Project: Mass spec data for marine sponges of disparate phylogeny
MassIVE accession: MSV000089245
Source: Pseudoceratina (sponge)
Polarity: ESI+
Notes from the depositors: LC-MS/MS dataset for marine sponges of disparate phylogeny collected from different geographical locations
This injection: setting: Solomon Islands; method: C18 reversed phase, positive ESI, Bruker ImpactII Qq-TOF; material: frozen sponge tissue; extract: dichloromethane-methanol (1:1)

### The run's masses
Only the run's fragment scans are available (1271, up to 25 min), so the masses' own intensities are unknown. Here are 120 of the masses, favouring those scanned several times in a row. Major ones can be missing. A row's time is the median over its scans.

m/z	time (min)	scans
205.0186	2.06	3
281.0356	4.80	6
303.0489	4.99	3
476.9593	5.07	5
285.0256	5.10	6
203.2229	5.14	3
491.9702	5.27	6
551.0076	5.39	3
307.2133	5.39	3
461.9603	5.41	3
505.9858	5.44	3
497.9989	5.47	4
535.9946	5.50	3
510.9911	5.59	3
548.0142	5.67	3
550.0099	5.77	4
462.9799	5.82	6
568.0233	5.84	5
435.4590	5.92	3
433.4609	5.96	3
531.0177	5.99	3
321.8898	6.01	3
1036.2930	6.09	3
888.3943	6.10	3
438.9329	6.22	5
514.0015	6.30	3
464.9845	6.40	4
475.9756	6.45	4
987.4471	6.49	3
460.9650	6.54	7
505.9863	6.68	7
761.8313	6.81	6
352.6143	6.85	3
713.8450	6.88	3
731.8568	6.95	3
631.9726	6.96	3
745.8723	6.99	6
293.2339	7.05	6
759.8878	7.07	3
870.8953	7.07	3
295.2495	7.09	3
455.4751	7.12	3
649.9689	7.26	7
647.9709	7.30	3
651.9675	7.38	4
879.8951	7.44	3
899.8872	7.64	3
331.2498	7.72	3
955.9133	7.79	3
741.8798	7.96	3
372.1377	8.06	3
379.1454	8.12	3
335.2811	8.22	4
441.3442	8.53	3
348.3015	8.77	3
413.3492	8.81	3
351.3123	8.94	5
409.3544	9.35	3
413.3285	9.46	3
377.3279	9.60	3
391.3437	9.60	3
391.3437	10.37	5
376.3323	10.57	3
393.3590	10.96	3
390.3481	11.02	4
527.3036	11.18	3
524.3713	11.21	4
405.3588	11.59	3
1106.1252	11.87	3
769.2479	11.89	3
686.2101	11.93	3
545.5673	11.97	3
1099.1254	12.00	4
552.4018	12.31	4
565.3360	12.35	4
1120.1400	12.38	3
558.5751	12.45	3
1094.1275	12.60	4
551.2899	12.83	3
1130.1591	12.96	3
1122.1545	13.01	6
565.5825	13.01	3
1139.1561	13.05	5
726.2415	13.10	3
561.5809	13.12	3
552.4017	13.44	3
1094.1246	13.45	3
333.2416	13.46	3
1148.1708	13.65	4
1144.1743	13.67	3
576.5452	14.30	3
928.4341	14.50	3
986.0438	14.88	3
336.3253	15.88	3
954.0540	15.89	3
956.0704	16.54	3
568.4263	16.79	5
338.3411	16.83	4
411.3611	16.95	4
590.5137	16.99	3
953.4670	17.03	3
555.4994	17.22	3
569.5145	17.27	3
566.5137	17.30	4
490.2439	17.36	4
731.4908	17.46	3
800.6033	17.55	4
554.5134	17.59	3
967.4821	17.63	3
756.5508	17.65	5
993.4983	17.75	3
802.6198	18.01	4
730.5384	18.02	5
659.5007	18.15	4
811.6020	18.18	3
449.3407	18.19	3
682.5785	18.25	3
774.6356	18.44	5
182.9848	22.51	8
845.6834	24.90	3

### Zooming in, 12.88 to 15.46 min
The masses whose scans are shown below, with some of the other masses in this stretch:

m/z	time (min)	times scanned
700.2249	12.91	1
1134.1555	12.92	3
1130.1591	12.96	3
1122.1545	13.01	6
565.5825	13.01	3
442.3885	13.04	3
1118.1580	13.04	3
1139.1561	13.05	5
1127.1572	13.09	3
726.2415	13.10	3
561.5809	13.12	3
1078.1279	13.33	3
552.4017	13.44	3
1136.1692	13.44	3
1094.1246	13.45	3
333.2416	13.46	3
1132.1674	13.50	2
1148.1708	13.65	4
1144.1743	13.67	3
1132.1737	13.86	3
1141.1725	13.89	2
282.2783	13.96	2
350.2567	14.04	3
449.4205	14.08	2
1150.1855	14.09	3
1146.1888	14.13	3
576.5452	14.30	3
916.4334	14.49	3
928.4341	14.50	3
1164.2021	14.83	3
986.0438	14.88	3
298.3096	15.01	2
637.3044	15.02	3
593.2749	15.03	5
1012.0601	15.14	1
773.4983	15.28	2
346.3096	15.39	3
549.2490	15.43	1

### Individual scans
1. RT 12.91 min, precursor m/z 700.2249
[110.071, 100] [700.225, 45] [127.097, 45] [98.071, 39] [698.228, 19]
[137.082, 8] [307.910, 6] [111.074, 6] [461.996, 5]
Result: Candidate ion formulas, none certain: C27H42NO20+ 0.11.

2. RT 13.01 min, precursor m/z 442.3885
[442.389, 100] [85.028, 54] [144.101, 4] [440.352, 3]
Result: Composition C26H52NO4+; not identified further.
Annotated peaks: 85.028 C4H5O2+; 144.101 C7H14NO2+; 442.389 C26H52NO4+ (precursor)

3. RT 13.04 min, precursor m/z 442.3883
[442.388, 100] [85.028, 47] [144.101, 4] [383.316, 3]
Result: Composition C26H52NO4+; not identified further.
Annotated peaks: 85.028 C4H5O2+; 144.101 C7H14NO2+; 383.316 C23H43O4+ (loss of C3H9N); 442.388 C26H52NO4+ (precursor)

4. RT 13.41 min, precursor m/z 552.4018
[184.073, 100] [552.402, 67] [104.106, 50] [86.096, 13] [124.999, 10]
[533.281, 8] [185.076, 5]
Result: Lipid: LPC 20:0 (C28H58NO7P, [M+H]+).
Annotated peaks: 86.096 C5H12N+; 104.106 C5H14NO+; 124.999 C2H6O4P+; 184.073 C5H15NO4P+; 552.402 C28H59NO7P+ (precursor)

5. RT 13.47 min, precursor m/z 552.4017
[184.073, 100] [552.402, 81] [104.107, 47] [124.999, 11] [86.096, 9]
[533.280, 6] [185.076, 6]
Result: lysophosphatidylcholine; LPC 20:0; C28H58NO7P; [M+H]+.
Annotated peaks: 86.096 C5H12N+; 104.107 C5H14NO+; 124.999 C2H6O4P+; 184.073 C5H15NO4P+; 552.402 C28H59NO7P+ (precursor)

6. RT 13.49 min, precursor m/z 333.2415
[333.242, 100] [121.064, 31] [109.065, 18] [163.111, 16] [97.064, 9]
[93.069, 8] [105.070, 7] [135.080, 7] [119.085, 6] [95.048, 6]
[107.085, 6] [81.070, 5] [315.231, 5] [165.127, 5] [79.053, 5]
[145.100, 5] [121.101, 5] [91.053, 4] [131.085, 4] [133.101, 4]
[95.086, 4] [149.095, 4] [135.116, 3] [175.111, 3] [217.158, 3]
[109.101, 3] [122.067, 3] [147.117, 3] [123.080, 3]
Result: Ion C21H33O3+, likely [M+H]+ of C21H32O3; structure open.
Annotated peaks: 79.053 C6H7+; 81.070 C6H9+; 91.053 C7H7+; 93.069 C7H9+; 95.048 C6H7O+; 95.086 C7H11+; 97.064 C6H9O+; 105.070 C8H9+; 107.085 C8H11+; 109.065 C7H9O+; 109.101 C8H13+; 119.085 C9H11+; 121.064 C8H9O+; 121.101 C9H13+; 123.080 C8H11O+; 131.085 C10H11+; 133.101 C10H13+; 135.080 C9H11O+; 135.116 C10H15+; 145.100 C11H13+; 147.117 C11H15+; 149.095 C10H13O+; 163.111 C11H15O+; 165.127 C11H17O+; 175.111 C12H15O+; 217.158 C15H21O+; 315.231 C21H31O2+ (loss of H2O); 333.242 C21H33O3+ (precursor)

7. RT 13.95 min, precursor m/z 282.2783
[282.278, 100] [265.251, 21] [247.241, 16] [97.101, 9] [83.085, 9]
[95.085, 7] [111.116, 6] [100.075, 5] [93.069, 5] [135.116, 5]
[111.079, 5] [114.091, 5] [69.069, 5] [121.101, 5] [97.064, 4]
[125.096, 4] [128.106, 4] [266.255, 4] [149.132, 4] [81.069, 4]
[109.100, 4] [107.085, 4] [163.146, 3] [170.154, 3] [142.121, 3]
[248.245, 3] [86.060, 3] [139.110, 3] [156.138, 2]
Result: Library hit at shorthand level: FA 18:1 amide | C18H35NO | [M+H]+.
Annotated peaks: 81.069 C6H9+; 83.085 C6H11+; 86.060 C4H8NO+; 93.069 C7H9+; 95.085 C7H11+; 97.064 C6H9O+; 97.101 C7H13+; 100.075 C5H10NO+; 107.085 C8H11+; 109.100 C8H13+; 111.079 C7H11O+; 111.116 C8H15+; 114.091 C6H12NO+; 121.101 C9H13+; 125.096 C8H13O+; 128.106 C7H14NO+; 135.116 C10H15+; 139.110 C9H15O+; 142.121 C8H16NO+; 149.132 C11H17+; 156.138 C9H18NO+; 170.154 C10H20NO+; 247.241 C18H31+ (loss of H2O + NH3); 265.251 C18H33O+ (loss of NH3); 282.278 C18H36NO+ (precursor)

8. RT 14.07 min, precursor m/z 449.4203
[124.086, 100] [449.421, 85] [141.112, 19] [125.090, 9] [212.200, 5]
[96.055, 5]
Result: Candidate ion formulas, none certain: C27H53N4O+ 0.08.

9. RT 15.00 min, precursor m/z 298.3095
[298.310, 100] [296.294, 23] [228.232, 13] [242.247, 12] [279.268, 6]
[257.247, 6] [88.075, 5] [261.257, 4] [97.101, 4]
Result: Ion C19H40NO+, likely [M+H]+ of C19H39NO; structure open.

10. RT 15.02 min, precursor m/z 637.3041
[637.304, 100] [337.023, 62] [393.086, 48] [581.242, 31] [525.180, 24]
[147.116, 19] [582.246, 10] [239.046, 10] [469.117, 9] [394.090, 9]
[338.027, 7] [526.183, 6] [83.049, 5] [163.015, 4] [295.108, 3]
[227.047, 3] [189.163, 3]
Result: Best ion formula, uncertain: C33H51O8P2+.
Annotated peaks: 83.049 C5H7O+; 147.116 C11H15+; 163.015 C5H8O4P+; 189.163 C14H21+; 393.086 C15H23O8P2+; 469.117 C21H27O8P2+; 525.180 C25H35O8P2+; 581.242 C29H43O8P2+ (loss of C4H8); 637.304 C33H51O8P2+ (precursor)
Ranked candidates for C33H50O8P2 [M+H]+: CC(C)(C)c1ccc(OP2(=O)OCC3(CO2)COP(=O)(Oc2ccc(C(C)(C)C)cc2C(C)(C)C)OC3)c(C(C)(C)C)c1, p=47%; not listed, p=53%

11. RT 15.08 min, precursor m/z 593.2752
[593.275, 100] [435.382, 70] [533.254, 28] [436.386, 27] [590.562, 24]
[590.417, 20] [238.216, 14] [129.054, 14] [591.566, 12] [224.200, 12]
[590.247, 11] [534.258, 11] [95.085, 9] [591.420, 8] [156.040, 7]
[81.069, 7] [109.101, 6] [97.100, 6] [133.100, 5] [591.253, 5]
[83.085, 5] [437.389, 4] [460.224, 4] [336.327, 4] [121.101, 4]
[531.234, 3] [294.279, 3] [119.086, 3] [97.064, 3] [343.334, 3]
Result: Losses from the precursor: C2H4O2 to 533.254. By mass alone: 97.100 C7H13+, 83.085 C6H11+.

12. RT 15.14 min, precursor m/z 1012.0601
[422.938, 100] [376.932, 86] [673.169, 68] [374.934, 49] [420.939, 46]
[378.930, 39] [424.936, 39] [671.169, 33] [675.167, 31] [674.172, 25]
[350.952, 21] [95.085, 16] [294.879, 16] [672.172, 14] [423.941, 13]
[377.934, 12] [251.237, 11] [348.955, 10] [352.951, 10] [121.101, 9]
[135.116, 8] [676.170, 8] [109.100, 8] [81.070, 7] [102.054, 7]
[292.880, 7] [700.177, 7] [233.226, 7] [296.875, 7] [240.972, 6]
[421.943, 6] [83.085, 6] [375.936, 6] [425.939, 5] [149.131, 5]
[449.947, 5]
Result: By mass alone: 102.054 C4H8NO2+, 83.085 C6H11+.

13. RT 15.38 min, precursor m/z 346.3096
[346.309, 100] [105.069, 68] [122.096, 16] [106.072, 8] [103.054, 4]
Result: Ion C23H40NO+, likely [M+H]+ of C23H39NO; structure open.
Annotated peaks: 103.054 C8H7+; 105.069 C8H9+; 122.096 C8H12N+; 346.309 C23H40NO+ (precursor)
Ranked candidates for C23H39NO [M+H]+: N-(2-phenylethyl)pentadecanamide, CCCCCCCCCCCCCCC(=O)NCCc1ccccc1, p=5%; not listed, p=95%

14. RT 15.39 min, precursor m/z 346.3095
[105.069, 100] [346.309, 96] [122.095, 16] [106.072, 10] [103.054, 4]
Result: Ion C23H40NO+, likely [M+H]+ of C23H39NO; structure open.
Annotated peaks: 103.054 C8H7+; 105.069 C8H9+; 122.095 C8H12N+; 346.309 C23H40NO+ (precursor)
Ranked candidates for C23H39NO [M+H]+: N-(2-phenylethyl)pentadecanamide, CCCCCCCCCCCCCCC(=O)NCCc1ccccc1, p=5%; not listed, p=95%

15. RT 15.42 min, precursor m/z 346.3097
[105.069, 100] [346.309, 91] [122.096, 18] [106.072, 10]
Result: Ion C23H40NO+, likely [M+H]+ of C23H39NO; structure open.
Annotated peaks: 105.069 C8H9+; 122.096 C8H12N+; 346.309 C23H40NO+ (precursor)
Ranked candidates for C23H39NO [M+H]+: N-(2-phenylethyl)pentadecanamide, CCCCCCCCCCCCCCC(=O)NCCc1ccccc1, p=5%; not listed, p=95%

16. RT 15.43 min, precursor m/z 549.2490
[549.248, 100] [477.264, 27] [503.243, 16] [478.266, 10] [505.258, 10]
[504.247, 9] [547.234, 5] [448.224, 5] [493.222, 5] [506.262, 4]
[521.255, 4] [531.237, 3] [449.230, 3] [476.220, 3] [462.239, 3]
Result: [M+H]+ of C33H32N4O4; a weak lead is C=Cc1c(C)c2cc3nc4c5c6nc(cc7[nH]c(cc1[nH]2)c(C)c7CC)C(C)=C6C(=O)OC5(O)C(=O)CCC4C3C or something close to it.
Annotated peaks: 449.230 C29H29N4O+; 476.220 C32H30NO3+ (loss of CH3N3O); 477.264 C31H33N4O+ (loss of C2O3); 493.222 C30H29N4O3+ (loss of C3H4O); 503.243 C32H31N4O2+ (loss of CH2O2); 505.258 C32H33N4O2+ (loss of CO2); 521.255 C32H33N4O3+ (loss of CO); 531.237 C33H31N4O3+ (loss of H2O); 549.248 C33H33N4O4+ (precursor)
Ranked candidates for C33H32N4O4 [M+H]+: C=Cc1c(C)c2cc3nc4c5c6nc(cc7[nH]c(cc1[nH]2)c(C)c7CC)C(C)=C6C(=O)OC5(O)C(=O)CCC4C3C, p=35%; C=CC1=C(C)c2cc3[nH]c(c4c5[nH]c(cc6nc(cc1n2)C(C)=C6CC)c(C)c5C(=O)OC4=O)C(CCC=O)C3C (in silico), p=4%; not listed, p=61%

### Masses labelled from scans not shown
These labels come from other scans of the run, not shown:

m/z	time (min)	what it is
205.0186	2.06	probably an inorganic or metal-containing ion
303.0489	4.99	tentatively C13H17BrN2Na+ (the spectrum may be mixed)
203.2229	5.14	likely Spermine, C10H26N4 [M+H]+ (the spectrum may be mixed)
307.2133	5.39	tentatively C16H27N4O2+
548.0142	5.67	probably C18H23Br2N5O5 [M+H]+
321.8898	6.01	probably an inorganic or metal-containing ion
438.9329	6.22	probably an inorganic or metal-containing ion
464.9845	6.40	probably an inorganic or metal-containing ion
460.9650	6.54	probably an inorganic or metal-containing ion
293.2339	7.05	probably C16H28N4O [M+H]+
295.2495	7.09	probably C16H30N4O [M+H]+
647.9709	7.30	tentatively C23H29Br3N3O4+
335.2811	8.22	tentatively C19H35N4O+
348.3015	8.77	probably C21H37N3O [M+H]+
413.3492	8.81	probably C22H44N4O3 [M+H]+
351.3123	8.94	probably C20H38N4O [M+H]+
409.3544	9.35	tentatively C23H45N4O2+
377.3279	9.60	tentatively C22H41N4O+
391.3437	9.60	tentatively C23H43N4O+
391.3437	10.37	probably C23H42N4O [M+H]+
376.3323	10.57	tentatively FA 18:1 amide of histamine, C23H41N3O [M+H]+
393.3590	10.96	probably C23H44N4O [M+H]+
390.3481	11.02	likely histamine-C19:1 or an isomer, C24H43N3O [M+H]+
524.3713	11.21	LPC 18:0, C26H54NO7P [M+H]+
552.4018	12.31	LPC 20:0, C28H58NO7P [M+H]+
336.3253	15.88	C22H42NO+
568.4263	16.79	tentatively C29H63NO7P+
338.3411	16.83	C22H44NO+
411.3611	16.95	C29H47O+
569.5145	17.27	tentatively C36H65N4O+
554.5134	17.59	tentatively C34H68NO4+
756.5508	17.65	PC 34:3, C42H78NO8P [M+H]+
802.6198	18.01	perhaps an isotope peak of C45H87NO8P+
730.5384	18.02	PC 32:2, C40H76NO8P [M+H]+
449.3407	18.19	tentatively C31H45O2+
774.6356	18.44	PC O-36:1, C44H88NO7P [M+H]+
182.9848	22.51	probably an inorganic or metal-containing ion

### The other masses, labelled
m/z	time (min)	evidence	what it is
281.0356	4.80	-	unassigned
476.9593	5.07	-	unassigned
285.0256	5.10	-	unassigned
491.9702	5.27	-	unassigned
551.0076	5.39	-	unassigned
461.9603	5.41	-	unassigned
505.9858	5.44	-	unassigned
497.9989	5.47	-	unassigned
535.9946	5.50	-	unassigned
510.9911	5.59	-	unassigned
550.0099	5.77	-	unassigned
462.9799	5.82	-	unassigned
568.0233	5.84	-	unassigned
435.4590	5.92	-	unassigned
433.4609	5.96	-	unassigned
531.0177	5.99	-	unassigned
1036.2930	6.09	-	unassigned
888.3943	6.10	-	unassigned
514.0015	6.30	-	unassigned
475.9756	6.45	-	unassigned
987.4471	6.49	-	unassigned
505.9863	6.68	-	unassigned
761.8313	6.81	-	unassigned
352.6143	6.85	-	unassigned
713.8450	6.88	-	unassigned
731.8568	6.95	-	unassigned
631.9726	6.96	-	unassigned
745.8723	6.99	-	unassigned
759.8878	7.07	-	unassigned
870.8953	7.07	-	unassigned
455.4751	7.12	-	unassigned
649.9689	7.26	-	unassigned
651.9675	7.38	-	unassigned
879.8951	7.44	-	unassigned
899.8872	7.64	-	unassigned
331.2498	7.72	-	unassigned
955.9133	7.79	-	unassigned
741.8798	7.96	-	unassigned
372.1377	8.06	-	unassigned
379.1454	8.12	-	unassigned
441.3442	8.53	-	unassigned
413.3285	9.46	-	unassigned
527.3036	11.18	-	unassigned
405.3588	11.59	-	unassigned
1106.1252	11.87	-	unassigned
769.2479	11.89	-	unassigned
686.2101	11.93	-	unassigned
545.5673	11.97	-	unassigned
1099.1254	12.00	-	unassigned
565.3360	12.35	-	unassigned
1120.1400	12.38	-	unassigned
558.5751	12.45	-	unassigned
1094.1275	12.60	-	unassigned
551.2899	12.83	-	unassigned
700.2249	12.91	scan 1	unassigned
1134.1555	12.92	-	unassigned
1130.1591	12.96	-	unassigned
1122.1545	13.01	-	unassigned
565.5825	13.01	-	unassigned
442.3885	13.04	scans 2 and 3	C26H52NO4+
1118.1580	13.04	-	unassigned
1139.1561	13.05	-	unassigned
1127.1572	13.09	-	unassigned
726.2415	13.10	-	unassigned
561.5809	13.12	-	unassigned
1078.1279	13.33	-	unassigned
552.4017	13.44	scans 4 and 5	LPC 20:0, C28H58NO7P [M+H]+
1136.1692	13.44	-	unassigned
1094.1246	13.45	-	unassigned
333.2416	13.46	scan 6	probably C21H32O3 [M+H]+
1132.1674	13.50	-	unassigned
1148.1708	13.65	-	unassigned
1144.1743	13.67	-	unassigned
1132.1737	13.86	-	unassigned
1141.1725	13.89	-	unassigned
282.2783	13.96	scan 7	putatively FA 18:1 amide, C18H35NO [M+H]+, usually a lab contaminant
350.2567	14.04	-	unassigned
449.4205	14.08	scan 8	unassigned
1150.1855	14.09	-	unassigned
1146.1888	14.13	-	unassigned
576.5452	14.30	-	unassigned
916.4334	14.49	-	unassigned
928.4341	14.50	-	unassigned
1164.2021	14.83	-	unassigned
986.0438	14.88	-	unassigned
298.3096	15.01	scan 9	probably C19H39NO [M+H]+
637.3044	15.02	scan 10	tentatively C33H51O8P2+
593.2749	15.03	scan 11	unassigned
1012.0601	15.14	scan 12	unassigned
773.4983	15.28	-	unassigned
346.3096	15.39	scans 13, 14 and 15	probably C23H39NO [M+H]+
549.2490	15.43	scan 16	tentatively C=Cc1c(C)c2cc3nc4c5c6nc(cc7[nH]c(cc1[nH]2)c(C)c7CC)C(C)=C6C(=O)OC5(O)C(=O)CCC4C3C or an isomer, C33H32N4O4 [M+H]+
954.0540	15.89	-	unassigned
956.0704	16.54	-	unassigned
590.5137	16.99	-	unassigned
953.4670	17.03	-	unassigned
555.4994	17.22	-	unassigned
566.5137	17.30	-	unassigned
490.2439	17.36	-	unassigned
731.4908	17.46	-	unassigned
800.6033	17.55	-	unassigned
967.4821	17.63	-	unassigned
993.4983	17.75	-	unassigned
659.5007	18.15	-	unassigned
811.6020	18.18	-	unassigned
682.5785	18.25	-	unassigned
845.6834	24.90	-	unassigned